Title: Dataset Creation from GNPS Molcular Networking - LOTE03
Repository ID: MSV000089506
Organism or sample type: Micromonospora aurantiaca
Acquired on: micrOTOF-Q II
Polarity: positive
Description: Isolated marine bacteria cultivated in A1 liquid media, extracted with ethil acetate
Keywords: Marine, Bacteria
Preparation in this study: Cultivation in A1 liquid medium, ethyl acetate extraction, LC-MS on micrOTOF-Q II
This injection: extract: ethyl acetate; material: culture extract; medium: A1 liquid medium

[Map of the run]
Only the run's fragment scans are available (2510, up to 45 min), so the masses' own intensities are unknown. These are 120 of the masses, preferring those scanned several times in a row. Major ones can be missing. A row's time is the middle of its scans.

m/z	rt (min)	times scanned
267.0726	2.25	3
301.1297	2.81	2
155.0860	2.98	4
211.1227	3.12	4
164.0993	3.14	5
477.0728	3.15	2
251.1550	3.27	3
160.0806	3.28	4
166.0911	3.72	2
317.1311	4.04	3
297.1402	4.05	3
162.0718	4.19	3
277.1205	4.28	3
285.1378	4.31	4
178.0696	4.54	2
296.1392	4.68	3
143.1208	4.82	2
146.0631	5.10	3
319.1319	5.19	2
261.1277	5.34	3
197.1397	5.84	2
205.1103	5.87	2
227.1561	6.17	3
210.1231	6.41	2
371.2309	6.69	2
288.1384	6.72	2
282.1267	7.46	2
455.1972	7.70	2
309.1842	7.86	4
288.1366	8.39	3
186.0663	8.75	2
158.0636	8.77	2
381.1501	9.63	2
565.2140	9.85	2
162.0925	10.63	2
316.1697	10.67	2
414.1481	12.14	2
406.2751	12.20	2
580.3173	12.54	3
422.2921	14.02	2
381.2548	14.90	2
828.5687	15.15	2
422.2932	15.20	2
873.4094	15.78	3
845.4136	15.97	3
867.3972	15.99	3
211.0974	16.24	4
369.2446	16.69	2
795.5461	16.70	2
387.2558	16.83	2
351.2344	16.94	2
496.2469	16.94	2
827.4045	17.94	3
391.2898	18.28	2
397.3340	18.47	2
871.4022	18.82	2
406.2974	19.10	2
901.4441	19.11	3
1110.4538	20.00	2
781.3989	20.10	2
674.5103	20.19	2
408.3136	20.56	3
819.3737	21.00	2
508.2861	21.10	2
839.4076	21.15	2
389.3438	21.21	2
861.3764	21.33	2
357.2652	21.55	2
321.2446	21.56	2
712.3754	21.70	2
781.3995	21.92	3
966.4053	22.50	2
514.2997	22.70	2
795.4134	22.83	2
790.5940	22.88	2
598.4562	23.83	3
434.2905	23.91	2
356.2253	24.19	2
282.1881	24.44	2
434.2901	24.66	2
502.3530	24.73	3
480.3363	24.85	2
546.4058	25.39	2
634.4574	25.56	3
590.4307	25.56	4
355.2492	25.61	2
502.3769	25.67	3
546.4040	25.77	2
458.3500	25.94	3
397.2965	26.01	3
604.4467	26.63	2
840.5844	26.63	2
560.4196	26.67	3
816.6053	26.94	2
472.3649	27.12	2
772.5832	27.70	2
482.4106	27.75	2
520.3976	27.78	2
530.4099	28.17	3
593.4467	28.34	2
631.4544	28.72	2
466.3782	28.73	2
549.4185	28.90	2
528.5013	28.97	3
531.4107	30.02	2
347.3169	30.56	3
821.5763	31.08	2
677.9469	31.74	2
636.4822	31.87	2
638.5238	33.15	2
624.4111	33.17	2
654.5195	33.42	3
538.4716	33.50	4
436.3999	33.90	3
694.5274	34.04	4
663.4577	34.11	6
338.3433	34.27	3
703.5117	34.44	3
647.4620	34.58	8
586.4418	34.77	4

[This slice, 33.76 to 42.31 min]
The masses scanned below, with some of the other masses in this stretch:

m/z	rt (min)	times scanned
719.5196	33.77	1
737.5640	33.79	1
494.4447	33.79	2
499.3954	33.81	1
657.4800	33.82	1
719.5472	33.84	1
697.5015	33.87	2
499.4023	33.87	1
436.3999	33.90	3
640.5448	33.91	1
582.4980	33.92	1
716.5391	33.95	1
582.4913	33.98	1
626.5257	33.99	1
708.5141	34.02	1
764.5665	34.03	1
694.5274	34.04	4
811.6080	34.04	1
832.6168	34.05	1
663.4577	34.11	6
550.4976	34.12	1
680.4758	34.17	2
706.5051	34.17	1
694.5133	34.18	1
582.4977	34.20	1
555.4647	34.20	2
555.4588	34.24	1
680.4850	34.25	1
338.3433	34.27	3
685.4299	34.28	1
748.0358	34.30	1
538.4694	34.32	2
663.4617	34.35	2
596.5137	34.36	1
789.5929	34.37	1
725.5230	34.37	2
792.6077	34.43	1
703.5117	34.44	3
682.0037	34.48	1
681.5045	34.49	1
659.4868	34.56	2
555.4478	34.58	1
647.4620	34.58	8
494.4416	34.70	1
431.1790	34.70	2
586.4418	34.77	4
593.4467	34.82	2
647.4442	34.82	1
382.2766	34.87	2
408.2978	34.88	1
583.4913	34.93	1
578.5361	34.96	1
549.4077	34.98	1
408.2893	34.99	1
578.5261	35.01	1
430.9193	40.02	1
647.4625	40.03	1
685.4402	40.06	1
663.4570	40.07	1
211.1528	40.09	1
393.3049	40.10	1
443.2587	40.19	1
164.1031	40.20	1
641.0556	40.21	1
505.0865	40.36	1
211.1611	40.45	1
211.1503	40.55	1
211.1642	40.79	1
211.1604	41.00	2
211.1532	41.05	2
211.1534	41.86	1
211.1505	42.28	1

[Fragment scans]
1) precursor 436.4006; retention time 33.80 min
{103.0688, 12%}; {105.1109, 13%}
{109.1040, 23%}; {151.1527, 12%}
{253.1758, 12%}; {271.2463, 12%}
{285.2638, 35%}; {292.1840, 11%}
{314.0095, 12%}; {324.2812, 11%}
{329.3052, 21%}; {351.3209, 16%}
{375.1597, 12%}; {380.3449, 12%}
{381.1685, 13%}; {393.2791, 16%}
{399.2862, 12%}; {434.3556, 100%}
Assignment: Ion formula probably C24H54NO5+. This scan alone may not settle the call.

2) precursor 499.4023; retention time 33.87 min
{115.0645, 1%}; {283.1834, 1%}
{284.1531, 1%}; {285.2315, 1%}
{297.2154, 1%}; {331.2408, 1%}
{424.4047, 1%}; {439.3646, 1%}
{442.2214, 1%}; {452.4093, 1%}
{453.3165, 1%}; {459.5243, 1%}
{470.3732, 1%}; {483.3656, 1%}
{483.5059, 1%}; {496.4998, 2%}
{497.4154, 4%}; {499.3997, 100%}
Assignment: No annotation.

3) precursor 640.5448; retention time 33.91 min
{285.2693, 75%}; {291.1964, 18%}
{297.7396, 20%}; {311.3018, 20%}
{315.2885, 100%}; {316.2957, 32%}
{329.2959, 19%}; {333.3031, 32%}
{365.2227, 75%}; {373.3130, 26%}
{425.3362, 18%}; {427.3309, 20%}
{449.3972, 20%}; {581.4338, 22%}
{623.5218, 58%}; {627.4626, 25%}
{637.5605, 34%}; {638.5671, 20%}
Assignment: Mass differences fit NH3 to 623.5218. Ranked ion formulas (unconfirmed): C40H70N3O3+ 0.08.

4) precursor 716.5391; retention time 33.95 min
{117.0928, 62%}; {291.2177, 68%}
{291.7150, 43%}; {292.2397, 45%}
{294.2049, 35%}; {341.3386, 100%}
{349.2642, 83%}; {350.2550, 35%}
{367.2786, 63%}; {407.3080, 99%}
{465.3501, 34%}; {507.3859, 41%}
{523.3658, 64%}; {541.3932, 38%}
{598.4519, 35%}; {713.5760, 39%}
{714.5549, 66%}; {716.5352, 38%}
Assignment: Small ions: 117.0928 C6H13O2+.

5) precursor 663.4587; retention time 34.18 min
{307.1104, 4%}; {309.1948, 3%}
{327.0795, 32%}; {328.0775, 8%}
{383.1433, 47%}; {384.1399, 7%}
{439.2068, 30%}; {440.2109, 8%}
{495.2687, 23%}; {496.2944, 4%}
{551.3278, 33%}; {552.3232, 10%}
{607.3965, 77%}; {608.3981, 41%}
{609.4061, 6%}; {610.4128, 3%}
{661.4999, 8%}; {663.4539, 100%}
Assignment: Level 3: C42H63O4P | [M+H]+ | Tris(2,4-di-tert-butylphenyl)phosphate or isomer | CC(C)(C)c1ccc(OP(=O)(Oc2ccc(C(C)(C)C)cc2C(C)(C)C)Oc2ccc(C(C)(C)C)cc2C(C)(C)C)c(C(C)(C)C)c1. Compound class: Organic acids and derivatives / Organic phosphoric acids and derivatives.
Peak formulas, by exact mass: 383.1433 C22H24O4P+ | 439.2068 C26H32O4P+ | 495.2687 C30H40O4P+ loss of C12H24 | 551.3278 C34H48O4P+ loss of C8H16 | 607.3965 C38H56O4P+ loss of C4H8 | 663.4539 precursor

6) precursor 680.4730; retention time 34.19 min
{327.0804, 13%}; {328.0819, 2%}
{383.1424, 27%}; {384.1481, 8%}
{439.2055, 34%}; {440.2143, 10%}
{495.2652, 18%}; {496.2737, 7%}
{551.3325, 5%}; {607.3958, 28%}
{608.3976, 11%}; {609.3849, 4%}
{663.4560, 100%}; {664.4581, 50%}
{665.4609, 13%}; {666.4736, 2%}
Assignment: [M+NH4]+ of C42H63O4P, probably Tris(2,4-di-tert-butylphenyl)phosphate, CC(C)(C)c1ccc(OP(=O)(Oc2ccc(C(C)(C)C)cc2C(C)(C)C)Oc2ccc(C(C)(C)C)cc2C(C)(C)C)c(C(C)(C)C)c1. Class: Organic phosphoric acids and derivatives.
Chance of each structure for C42H63O4P [M+NH4]+: Tris(2,4-di-tert-butylphenyl)phosphate, CC(C)(C)c1ccc(OP(=O)(Oc2ccc(C(C)(C)C)cc2C(C)(C)C)Oc2ccc(C(C)(C)C)cc2C(C)(C)C)c(C(C)(C)C)c1 (0.81) | other (0.19)
Peak formulas, by exact mass: 383.1424 C22H24O4P+ | 439.2055 C26H32O4P+ | 495.2652 C30H40O4P+ loss of C12H27N | 551.3325 C34H48O4P+ loss of C8H19N | 607.3958 C38H56O4P+ loss of C4H11N | 663.4560 C42H64O4P+ loss of NH3

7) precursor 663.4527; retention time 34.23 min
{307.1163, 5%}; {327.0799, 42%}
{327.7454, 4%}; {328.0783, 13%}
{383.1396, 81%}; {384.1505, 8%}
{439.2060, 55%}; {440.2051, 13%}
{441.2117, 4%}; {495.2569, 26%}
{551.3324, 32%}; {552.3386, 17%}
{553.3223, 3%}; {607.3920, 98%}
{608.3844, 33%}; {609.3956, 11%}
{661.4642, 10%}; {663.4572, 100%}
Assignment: [M+H]+ of C42H63O4P, probably Tris(2,4-di-tert-butylphenyl)phosphate, CC(C)(C)c1ccc(OP(=O)(Oc2ccc(C(C)(C)C)cc2C(C)(C)C)Oc2ccc(C(C)(C)C)cc2C(C)(C)C)c(C(C)(C)C)c1. Class: Organic phosphoric acids and derivatives.
Chance of each structure for C42H63O4P [M+H]+: Tris(2,4-di-tert-butylphenyl)phosphate, CC(C)(C)c1ccc(OP(=O)(Oc2ccc(C(C)(C)C)cc2C(C)(C)C)Oc2ccc(C(C)(C)C)cc2C(C)(C)C)c(C(C)(C)C)c1 (0.72) | other (0.28)
Peak formulas, by exact mass: 383.1396 C22H24O4P+ | 439.2060 C26H32O4P+ | 551.3324 C34H48O4P+ loss of C8H16 | 607.3920 C38H56O4P+ loss of C4H8 | 663.4572 precursor

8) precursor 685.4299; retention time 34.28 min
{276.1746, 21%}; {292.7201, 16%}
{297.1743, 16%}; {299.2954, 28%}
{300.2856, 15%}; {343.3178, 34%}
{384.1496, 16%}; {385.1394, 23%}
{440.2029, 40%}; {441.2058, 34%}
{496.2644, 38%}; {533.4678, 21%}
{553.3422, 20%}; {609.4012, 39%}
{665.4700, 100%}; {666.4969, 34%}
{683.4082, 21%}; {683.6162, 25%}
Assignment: Ion formula probably C42H63NaO4P+. Another ion of the same compound would help confirm this.

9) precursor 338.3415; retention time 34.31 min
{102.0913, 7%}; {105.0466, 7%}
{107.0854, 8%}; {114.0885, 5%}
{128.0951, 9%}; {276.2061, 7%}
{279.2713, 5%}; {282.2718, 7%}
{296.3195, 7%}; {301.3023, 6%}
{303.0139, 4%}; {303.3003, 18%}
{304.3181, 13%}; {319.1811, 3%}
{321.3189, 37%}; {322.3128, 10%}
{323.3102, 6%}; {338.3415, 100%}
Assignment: Ion formula probably C22H44NO+. This scan alone may not settle the call.

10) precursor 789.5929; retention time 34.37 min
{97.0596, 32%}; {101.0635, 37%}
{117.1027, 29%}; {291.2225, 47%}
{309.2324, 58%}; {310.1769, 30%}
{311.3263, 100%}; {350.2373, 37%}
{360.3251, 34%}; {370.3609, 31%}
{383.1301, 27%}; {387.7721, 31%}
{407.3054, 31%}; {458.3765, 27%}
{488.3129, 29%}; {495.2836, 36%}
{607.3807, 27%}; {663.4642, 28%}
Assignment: Small ions: 117.1027 C5H13N2O+.

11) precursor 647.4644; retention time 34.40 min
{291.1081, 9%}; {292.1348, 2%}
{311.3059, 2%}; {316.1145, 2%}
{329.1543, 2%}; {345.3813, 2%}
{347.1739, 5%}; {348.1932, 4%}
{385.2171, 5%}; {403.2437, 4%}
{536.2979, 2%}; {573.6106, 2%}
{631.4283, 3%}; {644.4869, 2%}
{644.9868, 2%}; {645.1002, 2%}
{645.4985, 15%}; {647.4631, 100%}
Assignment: Ion formula probably C42H64O3P+. This scan alone may not settle the call.

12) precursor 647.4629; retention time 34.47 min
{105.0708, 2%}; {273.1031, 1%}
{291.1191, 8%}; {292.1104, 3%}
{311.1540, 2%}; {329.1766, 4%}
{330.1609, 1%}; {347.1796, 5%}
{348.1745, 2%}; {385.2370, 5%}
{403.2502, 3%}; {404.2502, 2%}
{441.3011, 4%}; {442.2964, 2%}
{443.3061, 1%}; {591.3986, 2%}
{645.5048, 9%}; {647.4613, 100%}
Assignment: Ion formula probably C42H64O3P+. This scan alone may not settle the call.

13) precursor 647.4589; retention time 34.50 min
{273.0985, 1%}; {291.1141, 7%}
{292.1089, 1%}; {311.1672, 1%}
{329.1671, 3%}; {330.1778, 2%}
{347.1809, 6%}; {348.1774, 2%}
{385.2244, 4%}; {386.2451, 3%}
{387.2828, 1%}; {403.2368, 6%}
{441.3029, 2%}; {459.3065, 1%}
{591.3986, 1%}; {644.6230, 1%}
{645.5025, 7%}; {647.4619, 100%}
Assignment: [M+H]+ of C42H63O3P; a weak lead is Irgafos 168, CC(C)(C)c1ccc(OP(Oc2ccc(C(C)(C)C)cc2C(C)(C)C)Oc2ccc(C(C)(C)C)cc2C(C)(C)C)c(C(C)(C)C)c1 or something close to it. This scan alone may not settle the call.
Chance of each structure for C42H63O3P [M+H]+: Irgafos 168, CC(C)(C)c1ccc(OP(Oc2ccc(C(C)(C)C)cc2C(C)(C)C)Oc2ccc(C(C)(C)C)cc2C(C)(C)C)c(C(C)(C)C)c1 (0.31) | tris(2,6-ditert-butylphenyl) phosphite, CC(C)(C)c1cccc(C(C)(C)C)c1OP(Oc1c(C(C)(C)C)cccc1C(C)(C)C)Oc1c(C(C)(C)C)cccc1C(C)(C)C (0.09) | other (0.60)
Peak formulas, by exact mass: 403.2368 C24H36O3P+ | 459.3065 C28H44O3P+ loss of C14H20 | 591.3986 C38H56O3P+ loss of C4H8 | 647.4619 precursor

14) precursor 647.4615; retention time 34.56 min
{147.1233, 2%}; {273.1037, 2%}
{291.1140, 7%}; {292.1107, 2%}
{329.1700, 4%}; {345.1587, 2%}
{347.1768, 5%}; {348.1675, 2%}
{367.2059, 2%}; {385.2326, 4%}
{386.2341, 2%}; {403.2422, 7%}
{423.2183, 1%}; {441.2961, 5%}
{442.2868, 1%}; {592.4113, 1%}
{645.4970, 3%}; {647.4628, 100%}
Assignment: [M+H]+ of C42H63O3P; a weak lead is Irgafos 168, CC(C)(C)c1ccc(OP(Oc2ccc(C(C)(C)C)cc2C(C)(C)C)Oc2ccc(C(C)(C)C)cc2C(C)(C)C)c(C(C)(C)C)c1 or something close to it. Class: Benzene and substituted derivatives.
Chance of each structure for C42H63O3P [M+H]+: Irgafos 168, CC(C)(C)c1ccc(OP(Oc2ccc(C(C)(C)C)cc2C(C)(C)C)Oc2ccc(C(C)(C)C)cc2C(C)(C)C)c(C(C)(C)C)c1 (0.43) | tris(2,6-ditert-butylphenyl) phosphite, CC(C)(C)c1cccc(C(C)(C)C)c1OP(Oc1c(C(C)(C)C)cccc1C(C)(C)C)Oc1c(C(C)(C)C)cccc1C(C)(C)C (0.11) | tris(2,3-ditert-butylphenyl) phosphite, CC(C)(C)c1cccc(OP(Oc2cccc(C(C)(C)C)c2C(C)(C)C)Oc2cccc(C(C)(C)C)c2C(C)(C)C)c1C(C)(C)C (0.03) | other (0.43)
Peak formulas, by exact mass: 345.1587 C20H26O3P+ | 403.2422 C24H36O3P+ | 647.4628 precursor

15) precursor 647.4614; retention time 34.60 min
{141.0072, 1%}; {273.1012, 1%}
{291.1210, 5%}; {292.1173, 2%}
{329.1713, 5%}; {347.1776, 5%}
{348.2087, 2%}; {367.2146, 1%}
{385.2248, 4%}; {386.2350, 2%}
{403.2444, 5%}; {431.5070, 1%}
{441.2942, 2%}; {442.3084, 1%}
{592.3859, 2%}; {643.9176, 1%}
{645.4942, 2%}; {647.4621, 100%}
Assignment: Ion formula probably C42H64O3P+. This scan alone may not settle the call.

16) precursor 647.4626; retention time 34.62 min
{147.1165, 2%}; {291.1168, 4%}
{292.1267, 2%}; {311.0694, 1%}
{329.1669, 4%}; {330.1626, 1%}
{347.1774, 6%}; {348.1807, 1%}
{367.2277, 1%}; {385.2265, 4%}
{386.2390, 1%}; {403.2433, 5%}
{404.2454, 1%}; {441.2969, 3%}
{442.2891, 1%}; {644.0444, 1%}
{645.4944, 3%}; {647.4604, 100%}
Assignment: [M+H]+ of C42H63O3P; a weak lead is Irgafos 168, CC(C)(C)c1ccc(OP(Oc2ccc(C(C)(C)C)cc2C(C)(C)C)Oc2ccc(C(C)(C)C)cc2C(C)(C)C)c(C(C)(C)C)c1 or something close to it. Class: Benzene and substituted derivatives.
Chance of each structure for C42H63O3P [M+H]+: Irgafos 168, CC(C)(C)c1ccc(OP(Oc2ccc(C(C)(C)C)cc2C(C)(C)C)Oc2ccc(C(C)(C)C)cc2C(C)(C)C)c(C(C)(C)C)c1 (0.43) | tris(2,6-ditert-butylphenyl) phosphite, CC(C)(C)c1cccc(C(C)(C)C)c1OP(Oc1c(C(C)(C)C)cccc1C(C)(C)C)Oc1c(C(C)(C)C)cccc1C(C)(C)C (0.13) | other (0.44)
Peak formulas, by exact mass: 147.1165 C11H15+ | 403.2433 C24H36O3P+ | 647.4604 precursor

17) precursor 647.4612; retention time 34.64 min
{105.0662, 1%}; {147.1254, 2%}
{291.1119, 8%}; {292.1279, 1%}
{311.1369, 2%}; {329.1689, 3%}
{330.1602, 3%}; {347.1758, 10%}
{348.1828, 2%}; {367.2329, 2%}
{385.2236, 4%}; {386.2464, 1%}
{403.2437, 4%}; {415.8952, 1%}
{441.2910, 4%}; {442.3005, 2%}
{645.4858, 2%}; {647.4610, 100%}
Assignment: [M+H]+ of C42H63O3P; a weak lead is Irgafos 168, CC(C)(C)c1ccc(OP(Oc2ccc(C(C)(C)C)cc2C(C)(C)C)Oc2ccc(C(C)(C)C)cc2C(C)(C)C)c(C(C)(C)C)c1 or something close to it. This scan alone may not settle the call.
Chance of each structure for C42H63O3P [M+H]+: Irgafos 168, CC(C)(C)c1ccc(OP(Oc2ccc(C(C)(C)C)cc2C(C)(C)C)Oc2ccc(C(C)(C)C)cc2C(C)(C)C)c(C(C)(C)C)c1 (0.31) | tris(2,6-ditert-butylphenyl) phosphite, CC(C)(C)c1cccc(C(C)(C)C)c1OP(Oc1c(C(C)(C)C)cccc1C(C)(C)C)Oc1c(C(C)(C)C)cccc1C(C)(C)C (0.09) | other (0.60)
Peak formulas, by exact mass: 291.1119 C16H20O3P+ | 403.2437 C24H36O3P+ | 647.4610 precursor

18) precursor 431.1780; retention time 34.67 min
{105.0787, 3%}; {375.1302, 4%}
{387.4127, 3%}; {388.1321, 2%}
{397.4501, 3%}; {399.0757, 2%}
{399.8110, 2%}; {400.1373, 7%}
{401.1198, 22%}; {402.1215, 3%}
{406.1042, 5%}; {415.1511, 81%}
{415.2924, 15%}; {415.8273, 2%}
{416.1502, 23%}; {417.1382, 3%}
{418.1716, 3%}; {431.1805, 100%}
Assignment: Tentatively CC(C)(C)c1ccc2oc(-c3ccc(-c4nc5cc(C(C)(C)C)ccc5o4)s3)nc2c1 (C26H26N2O2S, [M+H]+). This scan alone may not settle the call.
Chance of each structure for C26H26N2O2S [M+H]+: CC(C)(C)c1ccc2oc(-c3ccc(-c4nc5cc(C(C)(C)C)ccc5o4)s3)nc2c1 (0.51) | CC1(C)CCN2CCC(C)(C)c3c2c1cc1cc(-c2nc4ccccc4s2)c(=O)oc31 (0.04) | other (0.45)
Peak formulas, by exact mass: 400.1373 C25H22NO2S+ loss of CH5N | 415.1511 C25H23N2O2S+ loss of CH4 | 431.1805 precursor

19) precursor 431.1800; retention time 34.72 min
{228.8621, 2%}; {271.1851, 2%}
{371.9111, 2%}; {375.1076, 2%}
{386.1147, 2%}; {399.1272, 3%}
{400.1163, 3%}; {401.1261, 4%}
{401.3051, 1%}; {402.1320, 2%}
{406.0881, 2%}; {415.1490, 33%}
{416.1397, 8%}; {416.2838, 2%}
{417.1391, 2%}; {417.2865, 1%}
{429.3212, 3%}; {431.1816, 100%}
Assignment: Tentatively CC(C)(C)c1ccc2oc(-c3ccc(-c4nc5cc(C(C)(C)C)ccc5o4)s3)nc2c1 (C26H26N2O2S, [M+H]+). This scan alone may not settle the call.
Chance of each structure for C26H26N2O2S [M+H]+: CC(C)(C)c1ccc2oc(-c3ccc(-c4nc5cc(C(C)(C)C)ccc5o4)s3)nc2c1 (0.52) | CC1(C)CCN2CCC(C)(C)c3c2c1cc1cc(-c2nc4ccccc4s2)c(=O)oc31 (0.04) | other (0.44)
Peak formulas, by exact mass: 415.1490 C25H23N2O2S+ loss of CH4 | 431.1816 precursor

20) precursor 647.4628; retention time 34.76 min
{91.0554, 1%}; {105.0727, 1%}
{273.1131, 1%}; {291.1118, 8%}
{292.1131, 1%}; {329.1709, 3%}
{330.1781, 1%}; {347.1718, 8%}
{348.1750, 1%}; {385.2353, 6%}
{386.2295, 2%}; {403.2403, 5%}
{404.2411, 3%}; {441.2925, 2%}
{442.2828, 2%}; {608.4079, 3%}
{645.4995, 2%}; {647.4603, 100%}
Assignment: Ion formula probably C42H64O3P+. This scan alone may not settle the call.

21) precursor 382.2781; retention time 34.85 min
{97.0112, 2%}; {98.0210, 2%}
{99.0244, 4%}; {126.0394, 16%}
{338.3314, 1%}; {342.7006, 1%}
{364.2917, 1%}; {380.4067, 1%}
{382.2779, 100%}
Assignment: Ion formula probably C22H40NO2S+. This scan alone may not settle the call.

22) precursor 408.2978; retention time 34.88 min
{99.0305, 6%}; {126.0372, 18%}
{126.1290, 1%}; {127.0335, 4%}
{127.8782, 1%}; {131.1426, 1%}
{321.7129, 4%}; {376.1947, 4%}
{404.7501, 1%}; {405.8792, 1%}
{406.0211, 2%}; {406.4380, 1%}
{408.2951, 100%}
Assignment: Small ions: 131.1426 C8H19O+, 126.1290 C8H16N+.

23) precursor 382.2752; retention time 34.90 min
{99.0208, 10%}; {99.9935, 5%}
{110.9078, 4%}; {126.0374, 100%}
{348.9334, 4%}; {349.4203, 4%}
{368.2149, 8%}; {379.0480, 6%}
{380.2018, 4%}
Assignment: Ion formula probably C22H40NO2S+. This scan alone may not settle the call.
Chance of each structure for C22H39NO2S [M+H]+: CCCCCCCCCCCCCCCC(=O)OCCc1scnc1C (in silico) (0.13) | other (0.87)
Peak formulas, by exact mass: 126.0374 C6H8NS+

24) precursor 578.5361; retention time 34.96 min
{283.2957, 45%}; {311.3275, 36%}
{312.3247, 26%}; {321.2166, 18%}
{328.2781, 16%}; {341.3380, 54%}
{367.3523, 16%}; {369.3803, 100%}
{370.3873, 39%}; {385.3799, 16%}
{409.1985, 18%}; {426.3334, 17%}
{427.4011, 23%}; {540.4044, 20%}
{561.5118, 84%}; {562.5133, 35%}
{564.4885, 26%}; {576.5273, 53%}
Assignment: Mass differences fit NH3 to 561.5118.

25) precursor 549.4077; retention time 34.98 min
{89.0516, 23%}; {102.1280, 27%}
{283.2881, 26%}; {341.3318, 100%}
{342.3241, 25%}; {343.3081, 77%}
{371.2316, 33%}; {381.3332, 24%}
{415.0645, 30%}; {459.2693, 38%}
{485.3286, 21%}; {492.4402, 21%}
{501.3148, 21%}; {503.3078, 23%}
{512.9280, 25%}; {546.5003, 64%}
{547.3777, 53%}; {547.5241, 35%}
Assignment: Small ions: 102.1280 C6H16N+.

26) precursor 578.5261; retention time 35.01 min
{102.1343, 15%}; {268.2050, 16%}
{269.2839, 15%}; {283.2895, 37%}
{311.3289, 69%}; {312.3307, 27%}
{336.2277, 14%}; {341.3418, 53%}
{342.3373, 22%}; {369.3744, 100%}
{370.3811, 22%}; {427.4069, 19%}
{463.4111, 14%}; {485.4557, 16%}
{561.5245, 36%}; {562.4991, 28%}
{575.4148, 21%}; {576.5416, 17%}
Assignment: Ranked ion formulas (unconfirmed): C35H68N3O3+ 0.16.

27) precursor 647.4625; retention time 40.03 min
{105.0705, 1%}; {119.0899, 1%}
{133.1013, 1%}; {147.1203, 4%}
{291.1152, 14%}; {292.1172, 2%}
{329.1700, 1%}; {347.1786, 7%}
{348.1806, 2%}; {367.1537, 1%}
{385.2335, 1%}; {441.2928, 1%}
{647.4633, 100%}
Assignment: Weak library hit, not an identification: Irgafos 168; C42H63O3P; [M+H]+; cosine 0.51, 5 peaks.

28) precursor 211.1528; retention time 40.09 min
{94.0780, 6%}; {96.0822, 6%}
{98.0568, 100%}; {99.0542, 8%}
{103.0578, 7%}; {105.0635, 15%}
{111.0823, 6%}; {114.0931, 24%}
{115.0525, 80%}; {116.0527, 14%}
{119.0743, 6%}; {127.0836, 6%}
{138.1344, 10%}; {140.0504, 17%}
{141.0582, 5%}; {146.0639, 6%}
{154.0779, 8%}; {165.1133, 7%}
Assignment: Small ions: 114.0931 C6H12NO+.

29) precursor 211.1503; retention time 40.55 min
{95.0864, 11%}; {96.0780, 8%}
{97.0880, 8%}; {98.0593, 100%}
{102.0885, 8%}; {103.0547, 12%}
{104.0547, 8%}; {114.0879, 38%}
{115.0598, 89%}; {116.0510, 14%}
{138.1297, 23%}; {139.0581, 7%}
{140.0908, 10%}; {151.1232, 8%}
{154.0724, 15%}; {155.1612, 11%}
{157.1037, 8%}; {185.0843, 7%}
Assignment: Small ions: 95.0864 C7H11+.

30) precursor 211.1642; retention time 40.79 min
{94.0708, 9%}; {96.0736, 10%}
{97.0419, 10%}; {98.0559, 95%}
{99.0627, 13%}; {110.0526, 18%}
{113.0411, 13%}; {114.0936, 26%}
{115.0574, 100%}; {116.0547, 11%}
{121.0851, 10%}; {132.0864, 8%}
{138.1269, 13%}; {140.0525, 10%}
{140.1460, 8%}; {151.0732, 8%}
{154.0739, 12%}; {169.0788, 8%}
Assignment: Small ions: 121.0851 C5H13O3+.

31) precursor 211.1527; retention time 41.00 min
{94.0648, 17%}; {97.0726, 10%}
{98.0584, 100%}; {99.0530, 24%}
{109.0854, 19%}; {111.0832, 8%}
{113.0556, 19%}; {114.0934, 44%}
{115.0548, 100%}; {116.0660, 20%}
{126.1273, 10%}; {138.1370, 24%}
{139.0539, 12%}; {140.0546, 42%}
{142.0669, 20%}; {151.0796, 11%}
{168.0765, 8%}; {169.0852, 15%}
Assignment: Ion formula probably C13H23S+. The call may need more than this one scan. Some main peaks are unassigned, so the spectrum may be mixed.

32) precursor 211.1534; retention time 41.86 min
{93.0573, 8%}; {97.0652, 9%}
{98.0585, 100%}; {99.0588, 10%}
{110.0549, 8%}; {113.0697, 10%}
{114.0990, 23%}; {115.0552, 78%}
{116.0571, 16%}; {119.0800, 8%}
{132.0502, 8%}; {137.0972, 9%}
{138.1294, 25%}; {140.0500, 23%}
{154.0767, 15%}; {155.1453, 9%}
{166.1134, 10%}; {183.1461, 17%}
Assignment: Not annotated.

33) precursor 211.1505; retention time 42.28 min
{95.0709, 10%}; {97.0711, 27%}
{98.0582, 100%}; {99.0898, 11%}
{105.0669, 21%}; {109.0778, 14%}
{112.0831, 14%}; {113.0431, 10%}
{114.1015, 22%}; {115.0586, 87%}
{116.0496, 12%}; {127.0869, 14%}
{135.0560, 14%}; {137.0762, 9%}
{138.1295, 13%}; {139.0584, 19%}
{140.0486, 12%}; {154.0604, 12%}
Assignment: Unassigned.

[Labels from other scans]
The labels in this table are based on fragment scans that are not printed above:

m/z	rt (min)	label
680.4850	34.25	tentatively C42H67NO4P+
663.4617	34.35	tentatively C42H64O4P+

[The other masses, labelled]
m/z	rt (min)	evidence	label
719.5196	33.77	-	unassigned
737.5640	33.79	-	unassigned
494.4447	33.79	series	likely an ethoxylated polymer, one of a series with steps of C2H4O
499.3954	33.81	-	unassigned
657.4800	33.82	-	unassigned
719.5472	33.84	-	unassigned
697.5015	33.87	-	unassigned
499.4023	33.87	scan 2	unassigned
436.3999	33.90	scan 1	tentatively C24H54NO5+, in a PEG-type series, so probably a contaminant
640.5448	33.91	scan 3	unassigned
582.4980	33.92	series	likely an ethoxylated polymer, one of a series with steps of C2H4O
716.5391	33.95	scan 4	unassigned
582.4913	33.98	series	likely an ethoxylated polymer, one of a series with steps of C2H4O
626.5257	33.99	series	likely an ethoxylated polymer, one of a series with steps of C2H4O
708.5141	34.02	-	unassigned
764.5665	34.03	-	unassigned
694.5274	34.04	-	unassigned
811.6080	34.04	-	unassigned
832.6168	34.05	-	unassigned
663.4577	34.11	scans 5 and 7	likely Tris(2,4-di-tert-butylphenyl)phosphate, C42H63O4P [M+H]+, usually a lab contaminant
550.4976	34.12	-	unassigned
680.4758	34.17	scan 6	likely Tris(2,4-di-tert-butylphenyl)phosphate, C42H63O4P [M+NH4]+, usually a lab contaminant
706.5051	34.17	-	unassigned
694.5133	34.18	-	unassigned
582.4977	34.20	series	likely an ethoxylated polymer, one of a series with steps of C2H4O
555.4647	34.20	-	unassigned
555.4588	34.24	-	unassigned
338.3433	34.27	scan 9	tentatively C22H44NO+
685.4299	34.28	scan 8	tentatively C42H63NaO4P+
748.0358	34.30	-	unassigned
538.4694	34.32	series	likely an ethoxylated polymer, one of a series with steps of C2H4O
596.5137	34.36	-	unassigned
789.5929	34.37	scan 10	unassigned
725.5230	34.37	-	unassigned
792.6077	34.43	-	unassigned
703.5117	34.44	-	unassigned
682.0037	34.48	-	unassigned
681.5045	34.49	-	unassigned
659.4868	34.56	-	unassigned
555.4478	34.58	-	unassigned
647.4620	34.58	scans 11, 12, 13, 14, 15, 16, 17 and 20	tentatively Irgafos 168 or an isomer, C42H63O3P [M+H]+, usually a lab contaminant
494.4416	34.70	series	likely an ethoxylated polymer, one of a series with steps of C2H4O
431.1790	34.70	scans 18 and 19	tentatively CC(C)(C)c1ccc2oc(-c3ccc(-c4nc5cc(C(C)(C)C)ccc5o4)s3)nc2c1, C26H26N2O2S [M+H]+, usually a lab contaminant
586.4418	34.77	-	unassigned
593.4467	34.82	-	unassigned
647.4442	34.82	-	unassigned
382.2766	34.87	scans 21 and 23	tentatively C22H40NO2S+
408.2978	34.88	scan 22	unassigned
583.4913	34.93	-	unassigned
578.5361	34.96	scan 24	unassigned
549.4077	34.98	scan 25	unassigned
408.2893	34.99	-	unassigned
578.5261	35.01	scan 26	unassigned
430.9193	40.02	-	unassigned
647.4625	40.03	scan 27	unassigned
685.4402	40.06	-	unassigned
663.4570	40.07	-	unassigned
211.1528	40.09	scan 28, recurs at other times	unassigned (perhaps background, or a peak's tail)
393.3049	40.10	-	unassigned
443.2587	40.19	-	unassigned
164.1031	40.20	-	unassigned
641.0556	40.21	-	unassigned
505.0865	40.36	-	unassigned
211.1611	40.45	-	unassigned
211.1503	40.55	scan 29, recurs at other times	unassigned (perhaps background, or a peak's tail)
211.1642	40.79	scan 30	unassigned
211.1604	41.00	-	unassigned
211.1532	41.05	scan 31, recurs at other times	tentatively C13H23S+ (the spectrum may be mixed) (perhaps background, or a peak's tail)
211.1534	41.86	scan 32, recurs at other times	unassigned (perhaps background, or a peak's tail)
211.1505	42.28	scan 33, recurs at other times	unassigned (perhaps background, or a peak's tail)